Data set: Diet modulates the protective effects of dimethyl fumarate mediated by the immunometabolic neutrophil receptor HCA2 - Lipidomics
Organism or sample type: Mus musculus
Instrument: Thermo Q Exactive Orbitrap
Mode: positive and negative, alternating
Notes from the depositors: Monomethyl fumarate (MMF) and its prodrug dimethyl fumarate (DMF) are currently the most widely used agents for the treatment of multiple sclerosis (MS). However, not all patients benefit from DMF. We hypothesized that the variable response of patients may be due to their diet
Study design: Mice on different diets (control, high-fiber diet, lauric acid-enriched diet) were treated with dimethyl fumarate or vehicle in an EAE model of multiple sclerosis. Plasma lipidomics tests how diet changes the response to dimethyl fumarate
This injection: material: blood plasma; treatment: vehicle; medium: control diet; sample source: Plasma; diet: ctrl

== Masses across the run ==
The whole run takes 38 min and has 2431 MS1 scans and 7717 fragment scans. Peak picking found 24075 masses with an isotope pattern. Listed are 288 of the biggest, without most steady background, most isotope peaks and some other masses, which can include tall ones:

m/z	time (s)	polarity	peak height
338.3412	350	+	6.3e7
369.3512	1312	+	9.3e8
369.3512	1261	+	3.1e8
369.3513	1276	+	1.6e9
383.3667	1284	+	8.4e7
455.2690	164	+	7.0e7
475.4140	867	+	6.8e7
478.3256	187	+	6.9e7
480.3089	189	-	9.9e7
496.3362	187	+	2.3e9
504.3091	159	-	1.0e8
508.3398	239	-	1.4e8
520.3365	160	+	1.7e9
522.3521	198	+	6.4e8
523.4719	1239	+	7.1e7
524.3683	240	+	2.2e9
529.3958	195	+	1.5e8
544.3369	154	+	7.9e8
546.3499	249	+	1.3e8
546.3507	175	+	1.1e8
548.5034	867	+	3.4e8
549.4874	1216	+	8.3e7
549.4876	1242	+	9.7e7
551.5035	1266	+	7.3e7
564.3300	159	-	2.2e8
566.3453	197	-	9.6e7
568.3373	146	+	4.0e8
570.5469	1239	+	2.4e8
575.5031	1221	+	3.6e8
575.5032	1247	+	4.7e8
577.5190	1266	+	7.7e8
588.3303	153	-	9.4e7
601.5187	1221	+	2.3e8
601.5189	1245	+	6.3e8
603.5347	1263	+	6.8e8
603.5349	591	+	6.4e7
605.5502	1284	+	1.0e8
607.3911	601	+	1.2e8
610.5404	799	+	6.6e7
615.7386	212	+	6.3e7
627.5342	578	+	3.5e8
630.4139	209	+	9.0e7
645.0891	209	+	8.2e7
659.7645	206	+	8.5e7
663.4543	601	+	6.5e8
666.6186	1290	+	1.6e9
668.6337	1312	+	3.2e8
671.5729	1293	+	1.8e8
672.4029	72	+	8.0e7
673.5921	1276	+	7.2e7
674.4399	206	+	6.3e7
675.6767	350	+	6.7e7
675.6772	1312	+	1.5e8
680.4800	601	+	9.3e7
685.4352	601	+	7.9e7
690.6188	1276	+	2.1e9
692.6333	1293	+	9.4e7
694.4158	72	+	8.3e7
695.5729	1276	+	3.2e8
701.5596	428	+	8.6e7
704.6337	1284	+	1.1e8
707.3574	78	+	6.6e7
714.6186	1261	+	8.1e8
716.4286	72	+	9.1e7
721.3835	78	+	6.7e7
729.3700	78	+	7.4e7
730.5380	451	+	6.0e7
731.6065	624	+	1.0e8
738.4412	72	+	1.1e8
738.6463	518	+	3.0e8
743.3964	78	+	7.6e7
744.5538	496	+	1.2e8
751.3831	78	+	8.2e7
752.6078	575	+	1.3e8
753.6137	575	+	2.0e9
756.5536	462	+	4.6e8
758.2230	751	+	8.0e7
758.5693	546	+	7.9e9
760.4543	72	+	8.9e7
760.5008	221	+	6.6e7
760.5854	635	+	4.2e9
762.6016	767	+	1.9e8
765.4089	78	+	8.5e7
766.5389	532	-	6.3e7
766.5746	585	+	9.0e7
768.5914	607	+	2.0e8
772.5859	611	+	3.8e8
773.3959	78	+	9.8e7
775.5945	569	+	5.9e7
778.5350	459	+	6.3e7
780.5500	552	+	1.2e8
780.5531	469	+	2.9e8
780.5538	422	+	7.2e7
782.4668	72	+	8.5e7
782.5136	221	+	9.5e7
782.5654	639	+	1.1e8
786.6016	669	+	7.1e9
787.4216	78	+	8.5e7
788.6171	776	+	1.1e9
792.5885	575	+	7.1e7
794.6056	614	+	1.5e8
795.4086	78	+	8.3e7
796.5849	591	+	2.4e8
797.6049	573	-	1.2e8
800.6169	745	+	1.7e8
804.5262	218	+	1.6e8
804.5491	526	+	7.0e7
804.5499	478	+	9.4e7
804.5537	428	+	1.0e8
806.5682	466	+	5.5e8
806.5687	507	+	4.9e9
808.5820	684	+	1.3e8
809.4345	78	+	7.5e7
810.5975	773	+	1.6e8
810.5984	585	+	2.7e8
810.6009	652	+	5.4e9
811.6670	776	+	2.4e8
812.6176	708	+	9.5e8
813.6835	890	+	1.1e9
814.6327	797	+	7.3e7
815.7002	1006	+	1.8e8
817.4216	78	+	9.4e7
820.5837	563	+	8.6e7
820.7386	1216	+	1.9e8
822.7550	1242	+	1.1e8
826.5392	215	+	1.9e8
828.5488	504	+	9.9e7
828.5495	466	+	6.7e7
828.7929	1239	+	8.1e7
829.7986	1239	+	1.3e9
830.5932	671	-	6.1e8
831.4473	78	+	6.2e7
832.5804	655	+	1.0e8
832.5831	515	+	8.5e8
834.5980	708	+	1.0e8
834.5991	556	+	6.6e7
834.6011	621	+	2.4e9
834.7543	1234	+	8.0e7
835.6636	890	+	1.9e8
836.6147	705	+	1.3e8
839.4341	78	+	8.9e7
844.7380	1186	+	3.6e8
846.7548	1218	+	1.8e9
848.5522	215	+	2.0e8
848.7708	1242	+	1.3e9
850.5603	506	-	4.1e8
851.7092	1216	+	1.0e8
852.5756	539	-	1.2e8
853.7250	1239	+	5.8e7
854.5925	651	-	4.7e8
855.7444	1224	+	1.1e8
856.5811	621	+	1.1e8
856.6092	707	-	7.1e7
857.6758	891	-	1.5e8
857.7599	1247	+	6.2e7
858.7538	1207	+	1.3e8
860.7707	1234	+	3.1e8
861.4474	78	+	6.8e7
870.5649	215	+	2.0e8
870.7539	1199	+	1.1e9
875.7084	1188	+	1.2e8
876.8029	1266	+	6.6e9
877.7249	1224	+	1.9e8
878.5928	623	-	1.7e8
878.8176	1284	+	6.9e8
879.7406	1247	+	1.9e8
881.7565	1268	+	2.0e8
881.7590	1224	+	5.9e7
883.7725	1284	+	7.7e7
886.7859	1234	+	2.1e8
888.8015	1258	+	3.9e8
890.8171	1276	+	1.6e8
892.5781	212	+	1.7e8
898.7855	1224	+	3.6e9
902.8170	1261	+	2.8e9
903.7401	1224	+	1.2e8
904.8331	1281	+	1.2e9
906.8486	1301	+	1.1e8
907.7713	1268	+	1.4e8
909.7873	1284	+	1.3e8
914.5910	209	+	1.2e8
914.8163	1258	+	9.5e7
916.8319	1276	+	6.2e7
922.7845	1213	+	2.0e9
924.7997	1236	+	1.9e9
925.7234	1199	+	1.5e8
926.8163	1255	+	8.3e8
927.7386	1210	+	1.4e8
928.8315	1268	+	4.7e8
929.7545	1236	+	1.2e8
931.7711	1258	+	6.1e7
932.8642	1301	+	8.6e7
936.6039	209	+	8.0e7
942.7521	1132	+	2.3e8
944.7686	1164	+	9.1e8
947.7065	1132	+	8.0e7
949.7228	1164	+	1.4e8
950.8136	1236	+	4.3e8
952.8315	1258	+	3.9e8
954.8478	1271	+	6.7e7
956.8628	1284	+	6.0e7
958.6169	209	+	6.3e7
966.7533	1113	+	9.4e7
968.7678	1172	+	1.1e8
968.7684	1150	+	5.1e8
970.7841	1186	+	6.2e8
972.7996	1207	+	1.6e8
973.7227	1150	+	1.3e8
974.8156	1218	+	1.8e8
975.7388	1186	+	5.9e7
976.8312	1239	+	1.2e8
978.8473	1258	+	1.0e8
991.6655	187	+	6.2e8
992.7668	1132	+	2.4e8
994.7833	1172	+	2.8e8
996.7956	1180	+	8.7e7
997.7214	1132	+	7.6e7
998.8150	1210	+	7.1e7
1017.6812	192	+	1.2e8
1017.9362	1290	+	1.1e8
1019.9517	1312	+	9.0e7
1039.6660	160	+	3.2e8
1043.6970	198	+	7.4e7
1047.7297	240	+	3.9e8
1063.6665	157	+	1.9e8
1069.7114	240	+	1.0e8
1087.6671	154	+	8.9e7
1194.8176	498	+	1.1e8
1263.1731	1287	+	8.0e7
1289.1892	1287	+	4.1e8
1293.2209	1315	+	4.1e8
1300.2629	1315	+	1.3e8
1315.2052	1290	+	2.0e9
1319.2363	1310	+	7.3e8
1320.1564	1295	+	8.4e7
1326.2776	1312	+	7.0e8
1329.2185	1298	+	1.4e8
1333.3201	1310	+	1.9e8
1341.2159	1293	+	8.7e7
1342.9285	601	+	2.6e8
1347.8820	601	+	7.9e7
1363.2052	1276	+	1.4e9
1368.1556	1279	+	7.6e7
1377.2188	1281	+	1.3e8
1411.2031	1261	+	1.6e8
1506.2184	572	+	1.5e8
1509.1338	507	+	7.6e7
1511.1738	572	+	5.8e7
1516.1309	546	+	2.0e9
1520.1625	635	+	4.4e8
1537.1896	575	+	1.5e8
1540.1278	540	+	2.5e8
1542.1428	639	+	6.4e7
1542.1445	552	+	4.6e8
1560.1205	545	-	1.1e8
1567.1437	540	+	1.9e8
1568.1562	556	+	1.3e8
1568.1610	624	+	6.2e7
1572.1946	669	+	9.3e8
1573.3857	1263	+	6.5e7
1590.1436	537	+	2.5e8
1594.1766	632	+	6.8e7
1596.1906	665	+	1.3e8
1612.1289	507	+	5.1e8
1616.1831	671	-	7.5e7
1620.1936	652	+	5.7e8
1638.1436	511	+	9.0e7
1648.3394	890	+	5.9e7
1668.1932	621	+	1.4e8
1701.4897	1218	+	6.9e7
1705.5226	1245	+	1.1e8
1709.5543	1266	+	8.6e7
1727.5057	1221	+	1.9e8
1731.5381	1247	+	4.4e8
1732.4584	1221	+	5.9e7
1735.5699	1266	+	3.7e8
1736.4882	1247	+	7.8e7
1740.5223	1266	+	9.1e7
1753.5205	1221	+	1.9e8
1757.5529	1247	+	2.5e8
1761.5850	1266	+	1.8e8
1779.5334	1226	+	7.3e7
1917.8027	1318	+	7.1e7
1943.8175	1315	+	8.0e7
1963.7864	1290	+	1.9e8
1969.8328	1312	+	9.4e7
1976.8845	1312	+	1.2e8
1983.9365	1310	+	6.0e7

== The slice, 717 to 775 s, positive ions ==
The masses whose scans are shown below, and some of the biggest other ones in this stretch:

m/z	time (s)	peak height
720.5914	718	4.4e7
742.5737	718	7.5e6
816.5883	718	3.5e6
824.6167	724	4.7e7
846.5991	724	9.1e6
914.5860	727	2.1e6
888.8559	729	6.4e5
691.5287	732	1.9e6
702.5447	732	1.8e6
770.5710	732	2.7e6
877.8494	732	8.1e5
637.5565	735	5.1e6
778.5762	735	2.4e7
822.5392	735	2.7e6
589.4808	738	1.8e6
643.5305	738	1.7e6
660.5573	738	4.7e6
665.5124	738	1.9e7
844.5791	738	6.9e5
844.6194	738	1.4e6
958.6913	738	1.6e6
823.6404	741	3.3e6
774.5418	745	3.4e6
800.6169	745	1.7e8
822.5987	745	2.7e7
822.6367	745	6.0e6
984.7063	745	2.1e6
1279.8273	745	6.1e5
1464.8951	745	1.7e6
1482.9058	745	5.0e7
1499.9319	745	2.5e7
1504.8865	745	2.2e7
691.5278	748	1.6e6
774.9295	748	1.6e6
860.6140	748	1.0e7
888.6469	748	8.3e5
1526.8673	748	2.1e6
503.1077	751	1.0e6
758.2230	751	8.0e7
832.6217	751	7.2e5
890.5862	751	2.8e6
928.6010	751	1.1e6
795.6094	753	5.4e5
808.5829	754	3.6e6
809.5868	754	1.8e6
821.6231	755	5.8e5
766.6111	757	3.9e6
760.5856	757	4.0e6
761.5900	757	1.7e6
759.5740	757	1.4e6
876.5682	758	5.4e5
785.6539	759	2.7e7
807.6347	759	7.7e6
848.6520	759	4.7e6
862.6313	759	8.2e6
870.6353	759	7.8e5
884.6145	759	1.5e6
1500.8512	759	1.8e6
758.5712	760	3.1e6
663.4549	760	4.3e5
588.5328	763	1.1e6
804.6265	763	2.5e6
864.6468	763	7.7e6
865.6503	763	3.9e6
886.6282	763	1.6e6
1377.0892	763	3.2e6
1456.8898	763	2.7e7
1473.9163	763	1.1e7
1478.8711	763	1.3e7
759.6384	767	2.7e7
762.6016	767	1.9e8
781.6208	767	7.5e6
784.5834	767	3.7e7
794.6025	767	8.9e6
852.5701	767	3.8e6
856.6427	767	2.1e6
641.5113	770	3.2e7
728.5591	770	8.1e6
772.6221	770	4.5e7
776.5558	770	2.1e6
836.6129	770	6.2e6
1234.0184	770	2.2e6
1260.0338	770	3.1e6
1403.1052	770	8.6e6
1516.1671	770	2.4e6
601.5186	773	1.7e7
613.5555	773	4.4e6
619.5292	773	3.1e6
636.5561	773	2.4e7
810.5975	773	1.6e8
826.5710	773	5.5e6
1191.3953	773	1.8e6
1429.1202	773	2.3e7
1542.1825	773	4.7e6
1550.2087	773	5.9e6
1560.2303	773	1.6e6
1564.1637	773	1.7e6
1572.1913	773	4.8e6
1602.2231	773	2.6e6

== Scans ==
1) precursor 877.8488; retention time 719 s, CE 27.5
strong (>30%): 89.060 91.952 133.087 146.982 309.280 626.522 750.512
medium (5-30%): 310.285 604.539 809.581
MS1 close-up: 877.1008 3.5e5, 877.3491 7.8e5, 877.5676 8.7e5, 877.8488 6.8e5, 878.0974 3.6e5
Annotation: Fragments with one fitting formula: 89.060 C4H9O2+. Commonly read as 89.060 (polyethylene glycol unit), though other structures fit. The spectrum may be mixed.

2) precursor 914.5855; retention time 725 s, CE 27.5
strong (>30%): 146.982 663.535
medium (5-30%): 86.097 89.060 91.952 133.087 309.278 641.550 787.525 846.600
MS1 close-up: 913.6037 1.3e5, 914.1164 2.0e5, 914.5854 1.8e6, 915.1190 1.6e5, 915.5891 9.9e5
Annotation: Fragments with one fitting formula: 89.060 C4H9O2+, 86.097 C5H12N+.

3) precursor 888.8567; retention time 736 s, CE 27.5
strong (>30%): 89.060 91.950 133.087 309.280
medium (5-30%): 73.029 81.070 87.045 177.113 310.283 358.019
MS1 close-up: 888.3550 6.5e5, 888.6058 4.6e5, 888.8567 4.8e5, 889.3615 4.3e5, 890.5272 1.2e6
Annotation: Fragments with one fitting formula: 89.060 C4H9O2+, 87.045 C4H7O2+, 81.070 C6H9+, 73.029 C3H5O2+. Commonly read as 89.060 (polyethylene glycol unit), though other structures fit. The spectrum may be mixed.

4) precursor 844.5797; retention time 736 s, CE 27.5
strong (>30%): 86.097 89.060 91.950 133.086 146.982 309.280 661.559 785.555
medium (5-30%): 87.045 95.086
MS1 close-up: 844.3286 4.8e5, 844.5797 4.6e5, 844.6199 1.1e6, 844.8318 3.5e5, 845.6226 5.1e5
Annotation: Fragments with one fitting formula: 95.086 C7H11+, 89.060 C4H9O2+, 87.045 C4H7O2+, 86.097 C5H12N+. Commonly read as 89.060 (polyethylene glycol unit), 86.097 (leucine or isoleucine immonium), though other structures fit. The spectrum may be mixed.

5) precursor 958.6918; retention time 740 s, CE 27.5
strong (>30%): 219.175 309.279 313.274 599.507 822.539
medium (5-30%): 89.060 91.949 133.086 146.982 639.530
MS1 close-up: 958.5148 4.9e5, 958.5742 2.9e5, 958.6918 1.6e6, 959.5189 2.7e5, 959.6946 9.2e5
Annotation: Fragments with one fitting formula: 89.060 C4H9O2+. Commonly read as 89.060 (polyethylene glycol unit), though other structures fit.

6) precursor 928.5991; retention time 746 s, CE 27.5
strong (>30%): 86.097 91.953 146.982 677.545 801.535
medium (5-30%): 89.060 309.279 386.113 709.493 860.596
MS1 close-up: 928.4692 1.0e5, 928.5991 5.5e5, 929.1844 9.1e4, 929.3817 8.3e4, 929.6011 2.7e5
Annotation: Fragments with one fitting formula: 89.060 C4H9O2+, 86.097 C5H12N+. Commonly read as 89.060 (polyethylene glycol unit), 86.097 (leucine or isoleucine immonium), though other structures fit.

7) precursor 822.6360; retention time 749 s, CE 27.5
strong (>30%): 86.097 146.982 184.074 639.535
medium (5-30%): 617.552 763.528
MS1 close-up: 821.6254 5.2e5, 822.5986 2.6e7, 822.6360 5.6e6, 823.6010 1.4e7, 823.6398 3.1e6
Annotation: The ion is C48H89NO7P+. A better scan would help confirm this. Estimated probability 0.98. The spectrum may be mixed.
Fragment ions:
  86.097: C5H12N+
  184.074: C5H15NO4P+
  617.552: C40H73O4+

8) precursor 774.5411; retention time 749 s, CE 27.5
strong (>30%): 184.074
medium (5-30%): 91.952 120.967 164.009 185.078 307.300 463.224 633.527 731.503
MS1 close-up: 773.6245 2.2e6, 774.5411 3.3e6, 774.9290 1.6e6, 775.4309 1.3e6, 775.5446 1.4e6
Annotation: Best ion formula, uncertain: C43H78NNaO7P+. Another ion of the same compound would help confirm this. Estimated probability 0.53.
Fragment ions:
  164.009: C2H8NNaO4P+
  463.224: C23H37NaO6P+
  731.503: C41H73NaO7P+ (loss of C2H5N)

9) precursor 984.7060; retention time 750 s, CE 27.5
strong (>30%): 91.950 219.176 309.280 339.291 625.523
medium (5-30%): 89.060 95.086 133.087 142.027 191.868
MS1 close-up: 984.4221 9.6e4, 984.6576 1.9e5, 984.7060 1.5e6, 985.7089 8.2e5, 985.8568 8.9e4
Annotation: Fragments with one fitting formula: 95.086 C7H11+, 89.060 C4H9O2+. Commonly read as 89.060 (polyethylene glycol unit), though other structures fit.

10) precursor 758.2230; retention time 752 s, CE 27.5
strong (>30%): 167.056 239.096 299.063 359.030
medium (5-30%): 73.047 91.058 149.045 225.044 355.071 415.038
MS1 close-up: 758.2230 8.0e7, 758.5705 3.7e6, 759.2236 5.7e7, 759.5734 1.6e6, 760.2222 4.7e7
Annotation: Reads as siloxane background ion. Estimated probability 0.95.

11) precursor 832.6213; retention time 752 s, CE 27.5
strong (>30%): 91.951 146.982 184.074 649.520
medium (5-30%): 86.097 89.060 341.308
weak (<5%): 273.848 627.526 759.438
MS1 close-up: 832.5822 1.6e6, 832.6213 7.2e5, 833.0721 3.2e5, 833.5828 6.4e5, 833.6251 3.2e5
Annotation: Best ion formula, uncertain: C49H87NO7P+. The spectrum may be mixed.
Fragment ions:
  86.097: C5H12N+
  184.074: C5H15NO4P+
  341.308: C21H41O3+

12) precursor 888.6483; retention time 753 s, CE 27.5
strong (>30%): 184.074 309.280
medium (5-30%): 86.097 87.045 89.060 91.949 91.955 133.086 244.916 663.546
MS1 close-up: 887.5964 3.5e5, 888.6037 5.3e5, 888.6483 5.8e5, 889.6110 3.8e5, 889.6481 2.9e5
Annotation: Probably PC 44:6;O, C52H92NO9P, as [M+H-H2O]+. Estimated probability 0.76. The spectrum may be mixed.
Fragment ions:
  86.097: C5H12N+
  87.045: C4H7O2+
  184.074: C5H15NO4P+
  309.280: C20H37O2+

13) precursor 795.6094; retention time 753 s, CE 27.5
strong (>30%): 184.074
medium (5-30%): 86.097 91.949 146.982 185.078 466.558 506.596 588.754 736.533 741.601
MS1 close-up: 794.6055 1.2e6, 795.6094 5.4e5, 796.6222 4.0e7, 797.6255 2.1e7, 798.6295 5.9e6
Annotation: Probably PC O-38:5, C46H84NO7P, as [M+H]+. The selected precursor is its M+1 isotope peak. Estimated probability 0.90.

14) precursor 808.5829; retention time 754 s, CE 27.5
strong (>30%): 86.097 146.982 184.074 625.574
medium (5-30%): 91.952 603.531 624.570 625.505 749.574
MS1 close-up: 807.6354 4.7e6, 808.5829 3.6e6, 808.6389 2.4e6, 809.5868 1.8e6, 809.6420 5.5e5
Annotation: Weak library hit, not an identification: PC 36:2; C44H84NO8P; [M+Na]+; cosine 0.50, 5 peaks. Fragments with one fitting formula: 86.097 C5H12N+.

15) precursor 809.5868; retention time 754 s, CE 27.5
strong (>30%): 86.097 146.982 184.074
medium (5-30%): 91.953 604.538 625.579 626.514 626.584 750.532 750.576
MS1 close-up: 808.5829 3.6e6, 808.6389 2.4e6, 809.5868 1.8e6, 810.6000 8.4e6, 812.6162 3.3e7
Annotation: A weak lead: PC 36:2, C44H84NO8P, [M+Na]+. The selected precursor is its M+1 isotope peak. Estimated probability 0.57.

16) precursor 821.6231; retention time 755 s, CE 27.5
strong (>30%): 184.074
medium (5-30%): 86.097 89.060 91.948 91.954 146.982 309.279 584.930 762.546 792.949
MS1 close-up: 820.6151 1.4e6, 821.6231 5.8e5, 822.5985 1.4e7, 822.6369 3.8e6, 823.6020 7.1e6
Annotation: Best ion formula, uncertain: C47H86N2O7P+. Another ion of the same compound would help confirm this. Estimated probability 0.51.
Fragment ions:
  86.097: C5H12N+
  184.074: C5H15NO4P+
  309.279: C20H37O2+
  762.546: C44H77NO7P+ (loss of C3H9N)

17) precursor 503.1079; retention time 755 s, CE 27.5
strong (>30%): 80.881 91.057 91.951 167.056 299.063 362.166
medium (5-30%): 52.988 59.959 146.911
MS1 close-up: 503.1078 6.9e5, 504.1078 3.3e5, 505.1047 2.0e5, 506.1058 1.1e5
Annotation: Reads as siloxane background ion. A better scan would help confirm this. Estimated probability 0.93.

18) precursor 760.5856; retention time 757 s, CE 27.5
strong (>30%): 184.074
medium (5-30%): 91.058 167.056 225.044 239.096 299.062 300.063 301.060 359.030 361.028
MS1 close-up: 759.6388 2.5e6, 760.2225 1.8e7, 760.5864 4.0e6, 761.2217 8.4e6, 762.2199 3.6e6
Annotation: Likely formula C42H82NO8P ([M+H]+, ion C42H83NO8P+). Estimated probability 0.93. The spectrum may be mixed.
Fragment ions:
  184.074: C5H15NO4P+

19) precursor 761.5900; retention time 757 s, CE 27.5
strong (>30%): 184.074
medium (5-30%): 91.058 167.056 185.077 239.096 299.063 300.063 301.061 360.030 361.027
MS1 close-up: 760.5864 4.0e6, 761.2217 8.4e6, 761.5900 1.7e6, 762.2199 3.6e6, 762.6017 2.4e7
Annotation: Probably PC 34:1, C42H82NO8P, as [M+H]+. The selected precursor is its M+1 isotope peak. Estimated probability 0.85. The spectrum may be mixed.

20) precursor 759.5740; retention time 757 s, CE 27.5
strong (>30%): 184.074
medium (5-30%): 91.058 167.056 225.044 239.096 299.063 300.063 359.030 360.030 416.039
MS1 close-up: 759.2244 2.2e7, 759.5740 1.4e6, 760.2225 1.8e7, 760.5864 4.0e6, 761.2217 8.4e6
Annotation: Probably PC 34:2, C42H80NO8P, as [M+H]+. The selected precursor is its M+1 isotope peak. Estimated probability 0.79. The spectrum may be mixed.

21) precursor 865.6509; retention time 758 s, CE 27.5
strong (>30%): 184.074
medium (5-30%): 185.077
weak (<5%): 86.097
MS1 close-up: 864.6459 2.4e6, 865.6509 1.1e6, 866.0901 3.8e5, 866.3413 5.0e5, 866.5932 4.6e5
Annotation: Probably PC 42:5, C50H90NO8P, as [M+H]+. The selected precursor is its M+1 isotope peak. Estimated probability 0.90.

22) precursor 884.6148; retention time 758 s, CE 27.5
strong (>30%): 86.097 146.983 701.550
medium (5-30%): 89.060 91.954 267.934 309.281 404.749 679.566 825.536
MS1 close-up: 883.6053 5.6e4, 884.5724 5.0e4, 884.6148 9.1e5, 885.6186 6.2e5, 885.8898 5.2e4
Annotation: Likely formula C50H88NO8P ([M+Na]+, ion C50H88NNaO8P+). Estimated probability 0.91. Class: Glycerophospholipids. A better scan would help confirm this.
Fragment ions:
  86.097: C5H12N+
  146.983: C2H5NaO4P+
  309.281: C20H37O2+

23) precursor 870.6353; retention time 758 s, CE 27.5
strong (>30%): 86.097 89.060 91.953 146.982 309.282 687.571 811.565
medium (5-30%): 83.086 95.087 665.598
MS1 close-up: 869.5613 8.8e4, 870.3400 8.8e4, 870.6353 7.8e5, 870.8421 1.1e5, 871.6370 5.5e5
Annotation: Best ion formula, uncertain: C50H90NNaO7P+. Estimated probability 0.58.
Fragment ions:
  83.086: C6H11+
  86.097: C5H12N+
  95.087: C7H11+
  146.982: C2H5NaO4P+
  309.282: C20H37O2+
  811.565: C47H81NaO7P+ (loss of C3H9N)

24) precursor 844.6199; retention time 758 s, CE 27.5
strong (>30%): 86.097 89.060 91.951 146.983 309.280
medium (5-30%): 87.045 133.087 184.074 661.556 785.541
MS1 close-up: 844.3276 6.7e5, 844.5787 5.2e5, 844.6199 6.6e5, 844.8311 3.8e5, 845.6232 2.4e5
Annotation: Probably PC O-40:5, C48H88NO7P, as [M+Na]+. A better scan would help confirm this. Estimated probability 0.85. The spectrum may be mixed.
Fragment ions:
  86.097: C5H12N+
  87.045: C4H7O2+
  146.983: C2H5NaO4P+

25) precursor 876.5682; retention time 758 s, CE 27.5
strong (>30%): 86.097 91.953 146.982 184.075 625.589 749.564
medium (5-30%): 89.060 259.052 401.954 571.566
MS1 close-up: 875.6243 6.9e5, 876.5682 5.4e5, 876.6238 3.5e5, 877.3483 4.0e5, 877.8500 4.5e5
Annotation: Fragments with one fitting formula: 89.060 C4H9O2+, 86.097 C5H12N+. Commonly read as 89.060 (polyethylene glycol unit), though other structures fit.

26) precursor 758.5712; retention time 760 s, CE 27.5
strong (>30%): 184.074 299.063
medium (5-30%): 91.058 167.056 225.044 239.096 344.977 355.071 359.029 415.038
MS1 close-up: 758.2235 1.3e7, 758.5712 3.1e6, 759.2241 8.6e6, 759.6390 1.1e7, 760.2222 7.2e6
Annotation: Likely formula C42H80NO8P ([M+H]+, ion C42H81NO8P+). The spectrum may be mixed.

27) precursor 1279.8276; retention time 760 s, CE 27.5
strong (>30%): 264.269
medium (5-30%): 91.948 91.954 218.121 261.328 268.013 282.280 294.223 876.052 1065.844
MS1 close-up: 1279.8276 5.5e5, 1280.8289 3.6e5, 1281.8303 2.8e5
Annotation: Likely formula C65H118N2O22 ([M+H]+, ion C65H119N2O22+). A better scan would help confirm this. Estimated probability 0.74.
Chance of each structure for C65H118N2O22 [M+H]+:
  CCCCCCCCC=CCCCCCCCCCCCCCC(=O)NC(COC1OC(CO)C(OC2OC(CO)C(O)C(OC3(C(=O)O)CC(O)C(NC(=O)CO)C(C(O)C(O)CO)O3)C2O)C(O)C1O)C(O)C=CCCCCCCCCCCCCC: 11%
  something else: 89%
Fragment ions:
  264.269: C18H34N+
  282.280: C18H36NO+
  294.223: C21H28N+

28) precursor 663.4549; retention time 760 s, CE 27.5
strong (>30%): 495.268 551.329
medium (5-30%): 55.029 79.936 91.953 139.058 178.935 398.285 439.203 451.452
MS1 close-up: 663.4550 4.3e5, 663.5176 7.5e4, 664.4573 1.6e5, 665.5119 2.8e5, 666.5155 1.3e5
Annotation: Likely Tris(2,4-di-tert-butylphenyl)phosphate, CC(C)(C)c1ccc(OP(=O)(Oc2ccc(C(C)(C)C)cc2C(C)(C)C)Oc2ccc(C(C)(C)C)cc2C(C)(C)C)c(C(C)(C)C)c1 or a close isomer (C42H63O4P, [M+H]+). Estimated probability 0.85.
Chance of each structure for C42H63O4P [M+H]+:
  Tris(2,4-di-tert-butylphenyl)phosphate, CC(C)(C)c1ccc(OP(=O)(Oc2ccc(C(C)(C)C)cc2C(C)(C)C)Oc2ccc(C(C)(C)C)cc2C(C)(C)C)c(C(C)(C)C)c1: 37%
  tris(3,5-ditert-butylphenyl) phosphate, CC(C)(C)c1cc(OP(=O)(Oc2cc(C(C)(C)C)cc(C(C)(C)C)c2)Oc2cc(C(C)(C)C)cc(C(C)(C)C)c2)cc(C(C)(C)C)c1: 4%
  something else: 59%
Fragment ions:
  439.203: C26H32O4P+
  495.268: C30H40O4P+
  551.329: C34H48O4P+

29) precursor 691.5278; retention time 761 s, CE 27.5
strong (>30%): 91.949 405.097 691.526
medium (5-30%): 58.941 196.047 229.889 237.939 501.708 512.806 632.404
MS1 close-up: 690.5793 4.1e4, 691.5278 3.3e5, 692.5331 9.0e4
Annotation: Reads as inorganic or metal-containing ion. Estimated probability 0.65.

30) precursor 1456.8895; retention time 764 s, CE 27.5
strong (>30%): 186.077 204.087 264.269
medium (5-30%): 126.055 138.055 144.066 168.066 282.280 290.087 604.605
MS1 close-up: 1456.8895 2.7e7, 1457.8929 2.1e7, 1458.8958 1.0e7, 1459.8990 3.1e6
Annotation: Likely formula C71H129N3O27 ([M+H]+, ion C71H130N3O27+). Estimated probability 0.88. Class: Sphingolipids.
Chance of each structure for C71H129N3O27 [M+H]+:
  CCCCCCCCCCCCCC=CC(O)C(COC1OC(CO)C(OC2OC(CO)C(OC3OC(CO)C(O)C(O)C3NC(C)=O)C(OC3(C(=O)O)CC(O)C(NC(=O)CO)C(C(O)C(O)CO)O3)C2O)C(O)C1O)NC(=O)CCCCCCCCCCCCCCCCCCCCC: 46%
  something else: 54%
Fragment ions:
  126.055: C6H8NO2+
  138.055: C7H8NO2+
  144.066: C6H10NO3+
  168.066: C8H10NO3+
  186.077: C8H12NO4+
  204.087: C8H14NO5+
  264.269: C18H34N+
  282.280: C18H36NO+
  290.087: C11H16NO8+

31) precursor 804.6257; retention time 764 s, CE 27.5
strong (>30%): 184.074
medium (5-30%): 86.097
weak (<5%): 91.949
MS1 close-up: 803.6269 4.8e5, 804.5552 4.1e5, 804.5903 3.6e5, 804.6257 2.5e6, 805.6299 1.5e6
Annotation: Best ion formula, uncertain: C48H87NO6P+. Another ion of the same compound would help confirm this. Estimated probability 0.78.
Fragment ions:
  86.097: C5H12N+
  184.074: C5H15NO4P+

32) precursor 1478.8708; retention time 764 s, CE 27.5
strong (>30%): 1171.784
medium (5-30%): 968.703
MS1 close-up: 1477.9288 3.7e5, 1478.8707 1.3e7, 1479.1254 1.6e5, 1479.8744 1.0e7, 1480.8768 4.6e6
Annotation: Appears at about the same time as scan 30, and together they fit one molecule, C71H129N3O27, as [M+H]+ there and [M+Na]+ here. That would make the ion C71H129N3NaO27+.
Chance of each structure for C71H129N3O27 [M+Na]+:
  CCCCCCCCCCCCCC=CC(O)C(COC1OC(CO)C(OC2OC(CO)C(OC3OC(CO)C(O)C(O)C3NC(C)=O)C(OC3(C(=O)O)CC(O)C(NC(=O)CO)C(C(O)C(O)CO)O3)C2O)C(O)C1O)NC(=O)CCCCCCCCCCCCCCCCCCCCC: 46%
  something else: 54%

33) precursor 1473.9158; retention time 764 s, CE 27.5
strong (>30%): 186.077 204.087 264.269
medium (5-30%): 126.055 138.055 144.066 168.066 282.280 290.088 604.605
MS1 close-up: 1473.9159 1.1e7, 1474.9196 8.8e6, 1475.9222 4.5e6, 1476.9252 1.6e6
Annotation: Comes out with scan 30, and the two masses fit one molecule, C71H129N3O27, as [M+H]+ there and [M+NH4]+ here. The ion is then C71H133N4O27+.
Fragment ions:
  126.055: C6H8NO2+
  138.055: C7H8NO2+
  144.066: C6H10NO3+
  168.066: C8H10NO3+
  186.077: C8H12NO4+
  204.087: C8H14NO5+
  264.269: C18H34N+
  282.280: C18H36NO+
  290.088: C11H16NO8+

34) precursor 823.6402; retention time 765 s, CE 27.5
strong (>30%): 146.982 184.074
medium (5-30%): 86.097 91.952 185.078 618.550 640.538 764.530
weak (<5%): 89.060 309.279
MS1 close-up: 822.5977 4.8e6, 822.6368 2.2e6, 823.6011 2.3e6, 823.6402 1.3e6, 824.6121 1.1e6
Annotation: Probably PC O-40:5, C48H88NO7P, as [M+H]+. The selected precursor is its M+1 isotope peak. Estimated probability 0.88. The spectrum may be mixed.

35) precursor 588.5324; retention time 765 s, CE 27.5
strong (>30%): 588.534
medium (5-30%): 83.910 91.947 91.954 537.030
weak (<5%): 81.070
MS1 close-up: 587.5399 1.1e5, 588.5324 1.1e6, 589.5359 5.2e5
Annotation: Reads as inorganic or metal-containing ion. Estimated probability 0.65.

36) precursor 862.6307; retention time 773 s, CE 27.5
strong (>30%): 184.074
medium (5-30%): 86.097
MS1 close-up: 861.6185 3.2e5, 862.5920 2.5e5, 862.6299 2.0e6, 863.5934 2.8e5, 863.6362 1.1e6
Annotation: This mass peaks at the same time as that of scan 22, and together they fit one molecule, C50H88NO8P, as [M+Na]+ there and [M+H]+ here. The ion is then C50H89NO8P+.
Fragment ions:
  86.097: C5H12N+
  184.074: C5H15NO4P+

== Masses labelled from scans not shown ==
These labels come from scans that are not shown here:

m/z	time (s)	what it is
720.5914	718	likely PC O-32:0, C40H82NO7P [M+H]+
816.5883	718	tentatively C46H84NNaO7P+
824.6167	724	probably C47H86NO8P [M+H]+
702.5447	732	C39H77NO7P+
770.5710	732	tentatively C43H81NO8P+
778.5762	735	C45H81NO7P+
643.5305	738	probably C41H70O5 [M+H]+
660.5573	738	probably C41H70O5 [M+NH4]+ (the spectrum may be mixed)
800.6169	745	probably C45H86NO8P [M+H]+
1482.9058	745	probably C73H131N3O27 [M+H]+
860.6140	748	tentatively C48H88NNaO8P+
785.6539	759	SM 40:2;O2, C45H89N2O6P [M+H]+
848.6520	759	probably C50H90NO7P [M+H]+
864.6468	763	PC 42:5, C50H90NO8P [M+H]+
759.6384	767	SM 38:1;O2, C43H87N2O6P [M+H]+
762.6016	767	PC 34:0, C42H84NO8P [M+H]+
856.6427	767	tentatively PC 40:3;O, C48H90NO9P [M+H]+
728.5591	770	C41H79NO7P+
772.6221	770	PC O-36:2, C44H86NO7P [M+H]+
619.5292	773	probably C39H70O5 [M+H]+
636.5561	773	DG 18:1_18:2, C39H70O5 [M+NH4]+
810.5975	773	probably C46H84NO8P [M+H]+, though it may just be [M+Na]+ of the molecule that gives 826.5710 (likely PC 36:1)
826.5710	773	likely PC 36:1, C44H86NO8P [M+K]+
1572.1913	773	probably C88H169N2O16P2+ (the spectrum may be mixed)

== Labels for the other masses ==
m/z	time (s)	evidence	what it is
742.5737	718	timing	probably [M+Na]+ of the molecule that gives 720.5914 (likely PC O-32:0)
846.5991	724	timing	probably [M+Na]+ of the molecule that gives 824.6167 (C47H86NO8P)
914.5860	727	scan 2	unknown
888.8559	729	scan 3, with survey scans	probably an isotope peak of 888.3539
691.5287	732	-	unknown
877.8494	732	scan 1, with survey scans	probably an isotope peak of 877.3490
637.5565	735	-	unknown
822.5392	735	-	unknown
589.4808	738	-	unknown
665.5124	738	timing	probably [M+Na]+ of the molecule that gives 660.5573 (C41H70O5)
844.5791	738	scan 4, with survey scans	probably an isotope peak of 844.0764
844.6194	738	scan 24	likely PC O-40:5, C48H88NO7P [M+Na]+ (the spectrum may be mixed)
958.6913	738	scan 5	unknown
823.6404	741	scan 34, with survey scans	probably an isotope peak of 822.6367
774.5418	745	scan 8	tentatively C43H78NNaO7P+
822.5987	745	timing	probably [M+Na]+ of the molecule that gives 800.6169 (C45H86NO8P)
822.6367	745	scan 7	probably C48H89NO7P+ (the spectrum may be mixed)
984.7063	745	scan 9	unknown
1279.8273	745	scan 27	probably C65H118N2O22 [M+H]+
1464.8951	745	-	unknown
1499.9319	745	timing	probably [M+NH4]+ of the molecule that gives 1482.9058 (C73H131N3O27)
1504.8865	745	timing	probably [M+Na]+ of the molecule that gives 1482.9058 (C73H131N3O27)
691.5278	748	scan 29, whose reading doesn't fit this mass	unknown
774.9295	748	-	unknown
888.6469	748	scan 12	likely PC 44:6;O, C52H92NO9P [M+H-H2O]+ (the spectrum may be mixed)
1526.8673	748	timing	probably [M+2Na-H]+ of the molecule that gives 1482.9058 (C73H131N3O27)
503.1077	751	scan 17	probably a siloxane background ion
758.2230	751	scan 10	probably a siloxane background ion
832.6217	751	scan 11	tentatively C49H87NO7P+ (the spectrum may be mixed)
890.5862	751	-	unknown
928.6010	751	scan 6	unknown
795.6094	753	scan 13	perhaps an isotope peak of C46H85NO7P+
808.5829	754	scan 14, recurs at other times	unknown (perhaps background, or a peak's tail)
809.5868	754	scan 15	perhaps an isotope peak of C44H84NNaO8P+
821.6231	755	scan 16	tentatively C47H86N2O7P+
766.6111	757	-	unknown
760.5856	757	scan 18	probably C42H82NO8P [M+H]+ (the spectrum may be mixed)
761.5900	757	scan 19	perhaps an isotope peak of C42H83NO8P+
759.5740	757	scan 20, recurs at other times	perhaps an isotope peak of C42H81NO8P+ (perhaps background, or a peak's tail)
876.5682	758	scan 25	unknown
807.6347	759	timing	probably [M+Na]+ of the molecule that gives 785.6539 (SM 40:2;O2)
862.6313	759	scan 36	probably C50H88NO8P [M+H]+
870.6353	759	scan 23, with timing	probably [M+Na]+ of the molecule that gives 848.6520 (C50H90NO7P)
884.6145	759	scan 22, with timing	probably [M+Na]+ of the molecule that gives 862.6313 (C50H88NO8P)
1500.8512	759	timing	probably [M+2Na-H]+ of the molecule that gives 1456.8898 (C71H129N3O27)
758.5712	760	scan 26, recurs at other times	probably C42H80NO8P [M+H]+ (the spectrum may be mixed) (perhaps background, or a peak's tail)
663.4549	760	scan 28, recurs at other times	likely Tris(2,4-di-tert-butylphenyl)phosphate or an isomer, C42H63O4P [M+H]+, usually a lab contaminant (perhaps background, or a peak's tail)
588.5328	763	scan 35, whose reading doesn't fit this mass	unknown
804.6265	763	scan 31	tentatively C48H87NO6P+
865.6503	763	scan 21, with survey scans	probably an isotope peak of 864.6468
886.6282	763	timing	probably [M+Na]+ of the molecule that gives 864.6468 (PC 42:5)
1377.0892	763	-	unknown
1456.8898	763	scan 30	probably C71H129N3O27 [M+H]+
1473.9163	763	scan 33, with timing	probably [M+NH4]+ of the molecule that gives 1456.8898 (C71H129N3O27)
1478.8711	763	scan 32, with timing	probably [M+Na]+ of the molecule that gives 1456.8898 (C71H129N3O27)
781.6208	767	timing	probably [M+Na]+ of the molecule that gives 759.6384 (SM 38:1;O2)
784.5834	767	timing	probably [M+Na]+ of the molecule that gives 762.6016 (PC 34:0)
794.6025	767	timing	probably [M+Na]+ of the molecule that gives 772.6221 (PC O-36:2)
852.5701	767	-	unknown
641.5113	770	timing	probably [M+Na]+ of the molecule that gives 636.5561 (DG 18:1_18:2)
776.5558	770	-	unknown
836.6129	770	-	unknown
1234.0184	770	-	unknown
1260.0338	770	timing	probably [2M+Na]+ of the molecule that gives 636.5561 (DG 18:1_18:2)
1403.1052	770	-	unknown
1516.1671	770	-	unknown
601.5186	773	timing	probably [M+H-H2O]+ of the molecule that gives 619.5292 (C39H70O5)
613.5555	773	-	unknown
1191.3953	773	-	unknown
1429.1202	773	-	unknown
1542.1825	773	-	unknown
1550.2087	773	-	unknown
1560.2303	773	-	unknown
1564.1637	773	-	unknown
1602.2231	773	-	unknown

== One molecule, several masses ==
- At 718 s, 2 masses probably come from one molecule, likely PC O-32:0 (C40H82NO7P): 720.5914 [M+H]+ and 742.5737 [M+Na]+.
- At 724 s, 2 masses probably come from one molecule, C47H86NO8P: 824.6167 [M+H]+ and 846.5991 [M+Na]+.
- At 738 s, 2 masses probably come from one molecule, C41H70O5: 660.5573 [M+NH4]+ and 665.5124 [M+Na]+.
- At 745 s, 2 masses probably come from one molecule, C45H86NO8P: 800.6169 [M+H]+ and 822.5987 [M+Na]+.
- At 745 s, 4 masses probably come from one molecule, C73H131N3O27: 1482.9058 [M+H]+, 1504.8865 [M+Na]+, 1499.9319 [M+NH4]+ and 1526.8673 [M+2Na-H]+.
- At 759 s, 2 masses probably come from one molecule, SM 40:2;O2 (C45H89N2O6P): 785.6539 [M+H]+ and 807.6347 [M+Na]+.
- At 759 s, 2 masses probably come from one molecule, C50H88NO8P: 862.6313 [M+H]+ and 884.6145 [M+Na]+.
- At 759 s, 2 masses probably come from one molecule, C50H90NO7P: 848.6520 [M+H]+ and 870.6353 [M+Na]+.
- At 763 s, 2 masses probably come from one molecule, PC 42:5 (C50H90NO8P): 864.6468 [M+H]+ and 886.6282 [M+Na]+.
- At 763 s, 4 masses probably come from one molecule, C71H129N3O27: 1456.8898 [M+H]+, 1478.8711 [M+Na]+, 1473.9163 [M+NH4]+ and 1500.8512 [M+2Na-H]+.
- At 767 s, 2 masses probably come from one molecule, PC 34:0 (C42H84NO8P): 762.6016 [M+H]+ and 784.5834 [M+Na]+.
- At 767 s, 2 masses probably come from one molecule, SM 38:1;O2 (C43H87N2O6P): 759.6384 [M+H]+ and 781.6208 [M+Na]+.
- At 770 s, 2 masses probably come from one molecule, PC O-36:2 (C44H86NO7P): 772.6221 [M+H]+ and 794.6025 [M+Na]+.
- At 773 s, 3 masses probably come from one molecule, DG 18:1_18:2 (C39H70O5): 636.5561 [M+NH4]+, 641.5113 [M+Na]+ and 1260.0338 [2M+Na]+.
- At 773 s, 2 masses probably come from one molecule, C39H70O5: 619.5292 [M+H]+ and 601.5186 [M+H-H2O]+.